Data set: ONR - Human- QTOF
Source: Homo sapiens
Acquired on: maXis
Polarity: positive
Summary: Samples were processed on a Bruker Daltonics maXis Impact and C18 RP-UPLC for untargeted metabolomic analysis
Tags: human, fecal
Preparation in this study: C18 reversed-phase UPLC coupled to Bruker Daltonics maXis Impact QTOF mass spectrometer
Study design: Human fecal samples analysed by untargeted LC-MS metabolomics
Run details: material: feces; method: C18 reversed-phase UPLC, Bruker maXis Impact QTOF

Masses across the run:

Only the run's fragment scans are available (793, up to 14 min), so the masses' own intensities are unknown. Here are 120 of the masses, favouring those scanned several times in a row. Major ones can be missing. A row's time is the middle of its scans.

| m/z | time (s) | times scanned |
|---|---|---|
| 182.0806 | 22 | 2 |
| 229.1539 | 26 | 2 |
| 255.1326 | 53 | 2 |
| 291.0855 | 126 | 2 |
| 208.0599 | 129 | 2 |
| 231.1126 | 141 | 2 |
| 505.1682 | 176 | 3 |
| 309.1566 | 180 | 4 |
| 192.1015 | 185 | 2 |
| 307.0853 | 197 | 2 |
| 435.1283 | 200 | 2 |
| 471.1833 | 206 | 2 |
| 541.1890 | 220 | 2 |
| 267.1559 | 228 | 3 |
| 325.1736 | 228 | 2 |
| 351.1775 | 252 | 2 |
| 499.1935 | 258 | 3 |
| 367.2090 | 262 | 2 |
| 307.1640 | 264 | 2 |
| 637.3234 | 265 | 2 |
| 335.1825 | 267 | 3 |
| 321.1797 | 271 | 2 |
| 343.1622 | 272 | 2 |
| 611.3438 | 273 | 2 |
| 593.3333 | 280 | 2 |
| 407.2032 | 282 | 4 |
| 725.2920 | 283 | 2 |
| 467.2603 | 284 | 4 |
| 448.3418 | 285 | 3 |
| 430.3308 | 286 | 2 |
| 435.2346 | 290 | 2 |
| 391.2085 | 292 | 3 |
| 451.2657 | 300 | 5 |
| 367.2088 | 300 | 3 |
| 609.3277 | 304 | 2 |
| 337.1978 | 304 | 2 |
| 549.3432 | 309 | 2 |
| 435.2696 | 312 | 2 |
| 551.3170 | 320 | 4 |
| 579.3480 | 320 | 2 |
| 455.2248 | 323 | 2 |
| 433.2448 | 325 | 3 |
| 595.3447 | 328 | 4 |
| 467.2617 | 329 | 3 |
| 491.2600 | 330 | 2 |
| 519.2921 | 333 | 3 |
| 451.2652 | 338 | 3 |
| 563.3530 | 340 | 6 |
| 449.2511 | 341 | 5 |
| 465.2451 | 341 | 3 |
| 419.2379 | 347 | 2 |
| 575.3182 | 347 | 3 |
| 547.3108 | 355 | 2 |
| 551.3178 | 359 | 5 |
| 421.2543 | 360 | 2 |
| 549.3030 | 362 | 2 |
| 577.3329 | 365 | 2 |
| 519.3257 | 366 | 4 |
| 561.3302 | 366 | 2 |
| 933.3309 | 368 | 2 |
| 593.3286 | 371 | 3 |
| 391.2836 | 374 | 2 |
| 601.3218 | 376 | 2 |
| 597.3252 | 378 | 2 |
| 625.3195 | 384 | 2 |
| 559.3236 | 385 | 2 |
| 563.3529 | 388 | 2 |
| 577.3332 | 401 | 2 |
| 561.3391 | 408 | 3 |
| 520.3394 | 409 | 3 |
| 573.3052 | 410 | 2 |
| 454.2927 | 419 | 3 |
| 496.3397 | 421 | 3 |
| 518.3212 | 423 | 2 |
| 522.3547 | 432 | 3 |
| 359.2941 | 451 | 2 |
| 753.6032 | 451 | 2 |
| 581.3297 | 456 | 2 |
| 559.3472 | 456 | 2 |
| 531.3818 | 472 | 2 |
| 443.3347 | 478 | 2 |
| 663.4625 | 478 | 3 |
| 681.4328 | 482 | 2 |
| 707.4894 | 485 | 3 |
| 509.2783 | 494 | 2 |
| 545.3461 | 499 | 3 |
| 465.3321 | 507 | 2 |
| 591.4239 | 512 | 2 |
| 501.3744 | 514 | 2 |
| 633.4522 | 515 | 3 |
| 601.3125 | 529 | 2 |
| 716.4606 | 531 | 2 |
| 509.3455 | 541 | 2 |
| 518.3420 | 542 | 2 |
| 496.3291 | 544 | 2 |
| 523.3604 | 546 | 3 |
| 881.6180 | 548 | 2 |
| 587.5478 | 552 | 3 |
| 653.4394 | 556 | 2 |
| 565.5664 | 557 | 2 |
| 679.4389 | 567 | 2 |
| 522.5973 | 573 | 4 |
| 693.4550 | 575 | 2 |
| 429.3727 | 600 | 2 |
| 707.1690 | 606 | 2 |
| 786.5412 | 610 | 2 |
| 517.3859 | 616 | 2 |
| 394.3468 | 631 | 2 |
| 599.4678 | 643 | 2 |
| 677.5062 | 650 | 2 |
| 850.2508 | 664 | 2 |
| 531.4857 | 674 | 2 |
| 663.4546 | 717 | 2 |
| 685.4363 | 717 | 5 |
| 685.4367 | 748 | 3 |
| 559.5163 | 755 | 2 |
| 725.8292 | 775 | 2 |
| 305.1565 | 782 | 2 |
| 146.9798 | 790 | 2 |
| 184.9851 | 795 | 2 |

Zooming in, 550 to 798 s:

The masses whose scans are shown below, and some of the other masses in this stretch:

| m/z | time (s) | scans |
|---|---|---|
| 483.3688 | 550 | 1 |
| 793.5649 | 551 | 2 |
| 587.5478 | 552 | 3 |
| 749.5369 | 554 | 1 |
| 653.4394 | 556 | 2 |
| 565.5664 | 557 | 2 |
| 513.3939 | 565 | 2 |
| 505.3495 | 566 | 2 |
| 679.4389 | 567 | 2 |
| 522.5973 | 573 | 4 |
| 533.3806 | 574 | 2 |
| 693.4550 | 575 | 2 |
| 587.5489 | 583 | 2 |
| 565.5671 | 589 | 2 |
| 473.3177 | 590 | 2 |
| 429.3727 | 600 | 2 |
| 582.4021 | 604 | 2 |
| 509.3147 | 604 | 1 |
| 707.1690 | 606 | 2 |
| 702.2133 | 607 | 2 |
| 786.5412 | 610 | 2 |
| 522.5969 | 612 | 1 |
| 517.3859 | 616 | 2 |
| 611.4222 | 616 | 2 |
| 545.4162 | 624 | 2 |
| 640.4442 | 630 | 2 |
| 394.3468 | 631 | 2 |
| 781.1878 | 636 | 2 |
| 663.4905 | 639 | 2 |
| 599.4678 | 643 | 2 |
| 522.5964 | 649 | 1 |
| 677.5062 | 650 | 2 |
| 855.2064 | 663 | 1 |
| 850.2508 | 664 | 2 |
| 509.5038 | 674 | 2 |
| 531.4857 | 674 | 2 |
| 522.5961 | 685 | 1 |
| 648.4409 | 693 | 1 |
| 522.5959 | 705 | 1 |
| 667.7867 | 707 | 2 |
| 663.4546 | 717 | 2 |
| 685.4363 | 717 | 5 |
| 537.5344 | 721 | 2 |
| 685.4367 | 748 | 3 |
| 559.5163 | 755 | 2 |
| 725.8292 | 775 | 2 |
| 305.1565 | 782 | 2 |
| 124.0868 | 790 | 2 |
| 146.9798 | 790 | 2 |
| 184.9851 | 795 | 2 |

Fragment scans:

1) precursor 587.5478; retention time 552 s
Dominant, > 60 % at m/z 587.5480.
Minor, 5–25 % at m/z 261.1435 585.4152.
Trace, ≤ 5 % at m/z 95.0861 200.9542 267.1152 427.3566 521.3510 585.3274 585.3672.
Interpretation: Ion formula probably C36H72N2NaO2+. Another ion of the same compound would help confirm this.

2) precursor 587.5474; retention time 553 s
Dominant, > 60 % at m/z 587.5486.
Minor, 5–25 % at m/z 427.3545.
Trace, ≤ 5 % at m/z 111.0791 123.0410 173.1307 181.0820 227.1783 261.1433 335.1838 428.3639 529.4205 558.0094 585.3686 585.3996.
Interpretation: Ion formula C36H72N2NaO2+; adduct and structure open. Another ion of the same compound would help confirm this.

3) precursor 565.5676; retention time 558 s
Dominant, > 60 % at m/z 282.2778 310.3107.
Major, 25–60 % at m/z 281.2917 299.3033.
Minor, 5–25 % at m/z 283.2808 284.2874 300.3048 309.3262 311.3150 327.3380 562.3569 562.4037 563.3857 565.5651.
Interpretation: Tentatively N-[2-(hexadecanoylamino)ethyl]octadecanamide, CCCCCCCCCCCCCCCCCC(=O)NCCNC(=O)CCCCCCCCCCCCCCC or a related isomer (C36H72N2O2, [M+H]+). A better scan would help confirm this. Confidence 0.70.
Peaks:
- 282.2778 = C18H36NO+
- 309.3262 = C20H41N2+
- 310.3107 = C20H40NO+
- 565.5651 = precursor

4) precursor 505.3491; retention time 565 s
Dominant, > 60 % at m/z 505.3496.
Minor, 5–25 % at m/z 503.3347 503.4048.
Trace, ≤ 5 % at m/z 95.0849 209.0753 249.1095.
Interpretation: Ion formula probably C28H50NaO6+.

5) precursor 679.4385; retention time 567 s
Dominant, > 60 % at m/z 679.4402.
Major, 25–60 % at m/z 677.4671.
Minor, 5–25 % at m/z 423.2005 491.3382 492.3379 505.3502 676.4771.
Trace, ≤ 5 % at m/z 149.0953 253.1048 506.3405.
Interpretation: Ion formula C36H64NaO10+; adduct and structure open. A better scan would help confirm this.

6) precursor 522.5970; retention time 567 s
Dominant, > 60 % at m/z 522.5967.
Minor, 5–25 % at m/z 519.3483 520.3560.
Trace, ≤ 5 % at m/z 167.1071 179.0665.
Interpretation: Ion formula probably C36H76N+.

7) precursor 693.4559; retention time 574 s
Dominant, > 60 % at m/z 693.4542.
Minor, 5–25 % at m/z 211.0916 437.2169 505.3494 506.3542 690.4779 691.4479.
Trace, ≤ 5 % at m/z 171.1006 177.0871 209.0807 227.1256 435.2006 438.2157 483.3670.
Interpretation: Ion formula C37H66NaO10+; adduct and structure open. A better scan would help confirm this.

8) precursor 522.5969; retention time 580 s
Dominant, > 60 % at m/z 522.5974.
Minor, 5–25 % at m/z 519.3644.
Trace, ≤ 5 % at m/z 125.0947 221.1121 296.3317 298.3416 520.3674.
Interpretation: Ion formula probably C36H76N+.

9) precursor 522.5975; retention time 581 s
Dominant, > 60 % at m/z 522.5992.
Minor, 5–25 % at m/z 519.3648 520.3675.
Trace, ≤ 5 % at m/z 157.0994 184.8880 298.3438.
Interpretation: Ion formula C36H76N+; adduct and structure open. A better scan would help confirm this.

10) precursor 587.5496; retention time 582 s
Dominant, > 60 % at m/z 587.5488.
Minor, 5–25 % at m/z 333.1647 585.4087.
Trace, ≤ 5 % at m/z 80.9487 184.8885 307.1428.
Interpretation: Ion formula probably C36H72N2NaO2+. Another ion of the same compound would help confirm this.

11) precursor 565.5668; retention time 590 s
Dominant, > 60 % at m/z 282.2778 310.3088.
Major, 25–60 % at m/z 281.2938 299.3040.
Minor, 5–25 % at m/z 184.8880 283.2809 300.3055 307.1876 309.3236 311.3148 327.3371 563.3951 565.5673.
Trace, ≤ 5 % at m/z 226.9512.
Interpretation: [M+H]+ of C36H72N2O2; probably N-[2-(hexadecanoylamino)ethyl]octadecanamide, CCCCCCCCCCCCCCCCCC(=O)NCCNC(=O)CCCCCCCCCCCCCCC or a near isomer. Confidence 0.73.
Peaks:
- 281.2938 = C18H37N2+
- 282.2778 = C18H36NO+
- 299.3040 = C18H39N2O+
- 310.3088 = C20H40NO+
- 327.3371 = C20H43N2O+
- 565.5673 = precursor

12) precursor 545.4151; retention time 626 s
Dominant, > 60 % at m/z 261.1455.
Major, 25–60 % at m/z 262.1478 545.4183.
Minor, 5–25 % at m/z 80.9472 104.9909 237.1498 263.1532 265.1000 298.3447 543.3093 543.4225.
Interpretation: C32H58NaO5+; most likely C32H58O5 as [M+Na]+. No structure assigned. A better scan would help confirm this. Confidence 0.82.
Peaks:
- 261.1455 = C14H22NaO3+
- 545.4183 = precursor

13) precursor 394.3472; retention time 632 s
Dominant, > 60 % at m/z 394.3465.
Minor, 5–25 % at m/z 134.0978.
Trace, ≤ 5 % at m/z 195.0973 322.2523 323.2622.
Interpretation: Ion formula C28H44N+; adduct and structure open. A better scan would help confirm this.

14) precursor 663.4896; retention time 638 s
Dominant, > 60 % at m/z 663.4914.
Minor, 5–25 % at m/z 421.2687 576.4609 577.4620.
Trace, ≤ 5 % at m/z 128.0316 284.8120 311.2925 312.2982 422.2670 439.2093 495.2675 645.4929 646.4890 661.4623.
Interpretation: Ion formula C36H68N2NaO7+; adduct and structure open. A better scan would help confirm this.

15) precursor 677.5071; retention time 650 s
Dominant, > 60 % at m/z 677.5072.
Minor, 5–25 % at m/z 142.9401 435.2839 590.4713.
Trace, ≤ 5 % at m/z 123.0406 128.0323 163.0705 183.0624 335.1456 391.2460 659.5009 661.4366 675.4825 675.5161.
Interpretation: C37H70N2NaO7+; most likely C37H70N2O7 as [M+Na]+. No structure assigned. A better scan would help confirm this. Confidence 0.93.
Peaks:
- 128.0323 = C3H7NNaO3+
- 163.0705 = C5H11N2O4+
- 183.0624 = C7H12NaO4+
- 335.1456 = C16H24NaO6+
- 391.2460 = C21H36NaO5+
- 435.2839 = C22H40N2NaO5+
- 590.4713 = C34H65NNaO5+ (C3H5NO2 lost)
- 677.5072 = precursor
Chance of each structure for C37H70N2O7 [M+Na]+:
- 0.43 CC(C)CCCCCCCCCCCC(=O)OC(CCCCCCCCCCCC(C)C)CC(=O)NCC(=O)NC(CO)C(=O)O
- 0.06 NAGlySer 15:0/17:0, CCCCCCCCCCCCCCC(=O)OC(CCCCCCCC)CCCCCCCC(=O)NCC(=O)NC(CO)C(=O)O
- 0.04 CCCC(C)CCCCCCCCCC(CC(=O)NCC(=O)NC(CO)C(=O)O)OC(=O)CCCCCCCCCCCC(C)C
- 0.47 none of these

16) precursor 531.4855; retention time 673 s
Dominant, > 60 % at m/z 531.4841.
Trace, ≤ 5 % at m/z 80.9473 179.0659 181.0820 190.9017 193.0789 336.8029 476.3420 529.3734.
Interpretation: Ion formula C32H64N2NaO2+; adduct and structure open. Another ion of the same compound would help confirm this.

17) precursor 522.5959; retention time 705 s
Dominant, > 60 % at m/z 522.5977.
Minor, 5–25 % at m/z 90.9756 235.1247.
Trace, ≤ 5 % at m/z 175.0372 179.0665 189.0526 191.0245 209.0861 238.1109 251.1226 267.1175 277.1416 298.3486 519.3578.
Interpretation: Ion formula probably C36H76N+. A better scan would help confirm this.

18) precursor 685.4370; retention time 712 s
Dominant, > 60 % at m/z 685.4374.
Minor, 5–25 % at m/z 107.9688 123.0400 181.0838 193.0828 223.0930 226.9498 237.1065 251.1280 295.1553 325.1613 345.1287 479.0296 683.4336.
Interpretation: Ion formula probably C42H63NaO4P+. Another ion of the same compound would help confirm this.

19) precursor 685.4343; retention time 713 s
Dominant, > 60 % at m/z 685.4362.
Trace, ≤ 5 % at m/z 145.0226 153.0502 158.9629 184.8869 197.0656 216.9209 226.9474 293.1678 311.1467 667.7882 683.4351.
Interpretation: Ion formula C42H63NaO4P+; adduct and structure open. Another ion of the same compound would help confirm this.

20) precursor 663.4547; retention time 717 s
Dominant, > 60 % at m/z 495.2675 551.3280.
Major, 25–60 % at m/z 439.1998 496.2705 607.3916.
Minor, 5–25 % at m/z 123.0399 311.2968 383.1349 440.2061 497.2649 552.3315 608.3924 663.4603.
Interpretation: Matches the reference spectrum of Tris(2,4-di-tert-butylphenyl)phosphate. Formula C42H63O4P, ion [M+H]+, structure CC(C)(C)c1ccc(OP(=O)(Oc2ccc(C(C)(C)C)cc2C(C)(C)C)Oc2ccc(C(C)(C)C)cc2C(C)(C)C)c(C(C)(C)C)c1.
Peaks:
- 551.3280 = C34H48O4P+ (C8H16 lost)
- 607.3916 = C38H56O4P+ (C4H8 lost)

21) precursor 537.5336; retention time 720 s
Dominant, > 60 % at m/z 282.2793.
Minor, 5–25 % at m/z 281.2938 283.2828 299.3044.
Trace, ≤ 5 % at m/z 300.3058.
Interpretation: Tentatively N-[2-(hexadecanoylamino)ethyl]hexadecanamide, CCCCCCCCCCCCCCCC(=O)NCCNC(=O)CCCCCCCCCCCCCCC or a related isomer (C34H68N2O2, [M+H]+). Confidence 0.68. Class: Fatty Acyls.
Peaks:
- 281.2938 = C18H37N2+
- 282.2793 = C18H36NO+
- 299.3044 = C18H39N2O+

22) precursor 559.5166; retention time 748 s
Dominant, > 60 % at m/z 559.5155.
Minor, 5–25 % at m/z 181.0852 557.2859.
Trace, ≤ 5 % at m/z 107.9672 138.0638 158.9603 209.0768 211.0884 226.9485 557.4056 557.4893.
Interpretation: Reads as inorganic or metal-containing ion. A better scan would help confirm this. Confidence 0.78.

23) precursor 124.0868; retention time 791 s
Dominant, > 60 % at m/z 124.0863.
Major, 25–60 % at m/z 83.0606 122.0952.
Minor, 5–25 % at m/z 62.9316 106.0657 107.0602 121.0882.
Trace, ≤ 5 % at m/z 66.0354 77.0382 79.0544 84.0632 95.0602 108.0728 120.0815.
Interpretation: Ion formula C6H10N3+; adduct and structure open.

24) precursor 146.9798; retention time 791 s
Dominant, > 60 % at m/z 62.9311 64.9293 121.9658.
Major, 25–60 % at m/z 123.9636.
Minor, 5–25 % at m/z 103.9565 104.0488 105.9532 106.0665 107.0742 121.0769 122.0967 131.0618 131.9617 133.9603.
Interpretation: Reads as inorganic or metal-containing ion. Confidence 0.80.

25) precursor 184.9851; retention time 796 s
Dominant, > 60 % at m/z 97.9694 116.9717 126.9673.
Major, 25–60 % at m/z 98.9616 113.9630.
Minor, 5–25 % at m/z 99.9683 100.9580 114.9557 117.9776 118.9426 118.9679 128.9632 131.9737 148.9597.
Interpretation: Reads as inorganic or metal-containing ion. Confidence 0.80.

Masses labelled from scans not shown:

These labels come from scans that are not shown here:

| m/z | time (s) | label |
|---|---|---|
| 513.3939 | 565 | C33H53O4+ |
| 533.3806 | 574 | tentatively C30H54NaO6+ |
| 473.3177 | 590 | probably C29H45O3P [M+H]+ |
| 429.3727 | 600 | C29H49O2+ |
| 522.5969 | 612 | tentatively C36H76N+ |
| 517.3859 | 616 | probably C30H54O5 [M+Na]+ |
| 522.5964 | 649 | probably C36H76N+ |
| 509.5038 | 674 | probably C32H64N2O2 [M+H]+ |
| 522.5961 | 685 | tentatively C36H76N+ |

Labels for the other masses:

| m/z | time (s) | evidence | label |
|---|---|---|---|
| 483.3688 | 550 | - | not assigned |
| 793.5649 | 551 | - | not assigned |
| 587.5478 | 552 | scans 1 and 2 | tentatively C36H72N2NaO2+ |
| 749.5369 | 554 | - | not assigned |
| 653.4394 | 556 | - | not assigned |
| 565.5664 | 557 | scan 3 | tentatively N-[2-(hexadecanoylamino)ethyl]octadecanamide or an isomer, C36H72N2O2 [M+H]+, usually a lab contaminant |
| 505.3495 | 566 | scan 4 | tentatively C28H50NaO6+ |
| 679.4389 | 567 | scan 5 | probably C36H64NaO10+ |
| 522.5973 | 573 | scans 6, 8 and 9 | tentatively C36H76N+ |
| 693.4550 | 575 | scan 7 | probably C37H66NaO10+ |
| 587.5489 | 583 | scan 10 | tentatively C36H72N2NaO2+ |
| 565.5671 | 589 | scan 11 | likely N-[2-(hexadecanoylamino)ethyl]octadecanamide or an isomer, C36H72N2O2 [M+H]+, usually a lab contaminant |
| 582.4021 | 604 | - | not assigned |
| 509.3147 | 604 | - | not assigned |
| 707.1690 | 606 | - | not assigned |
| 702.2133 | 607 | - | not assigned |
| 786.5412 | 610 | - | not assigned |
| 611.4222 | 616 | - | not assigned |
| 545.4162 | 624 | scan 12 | probably C32H58O5 [M+Na]+ |
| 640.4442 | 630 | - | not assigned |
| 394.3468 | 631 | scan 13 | probably C28H44N+ |
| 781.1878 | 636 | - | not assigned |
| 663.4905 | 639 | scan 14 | probably C36H68N2NaO7+ |
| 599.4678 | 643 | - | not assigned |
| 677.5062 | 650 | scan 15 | probably C37H70N2O7 [M+Na]+ |
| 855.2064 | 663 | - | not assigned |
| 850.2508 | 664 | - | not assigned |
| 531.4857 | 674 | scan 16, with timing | probably [M+Na]+ of the molecule that gives 509.5038 (C32H64N2O2) |
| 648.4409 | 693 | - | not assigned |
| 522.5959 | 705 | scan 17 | tentatively C36H76N+ |
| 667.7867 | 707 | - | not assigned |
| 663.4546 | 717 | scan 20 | putatively Tris(2,4-di-tert-butylphenyl)phosphate, C42H63O4P [M+H]+, usually a lab contaminant |
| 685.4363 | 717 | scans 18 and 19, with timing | probably [M+Na]+ of the molecule that gives 663.4546 (putatively Tris(2,4-di-tert-butylphenyl)phosphate), usually a lab contaminant |
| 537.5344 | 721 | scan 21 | tentatively N-[2-(hexadecanoylamino)ethyl]hexadecanamide or an isomer, C34H68N2O2 [M+H]+, usually a lab contaminant |
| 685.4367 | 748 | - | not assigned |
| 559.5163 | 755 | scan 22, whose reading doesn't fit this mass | not assigned |
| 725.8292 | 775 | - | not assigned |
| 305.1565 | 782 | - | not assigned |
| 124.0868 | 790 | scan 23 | probably C6H10N3+ |
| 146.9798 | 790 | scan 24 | probably an inorganic or metal-containing ion |
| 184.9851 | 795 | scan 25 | probably an inorganic or metal-containing ion |

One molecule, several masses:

- At 674 s, 2 masses probably come from one molecule, C32H64N2O2: 509.5038 [M+H]+ and 531.4857 [M+Na]+.
- At 717 s, 2 masses probably come from one molecule, putatively Tris(2,4-di-tert-butylphenyl)phosphate (C42H63O4P), usually a lab contaminant: 663.4546 [M+H]+ and 685.4363 [M+Na]+.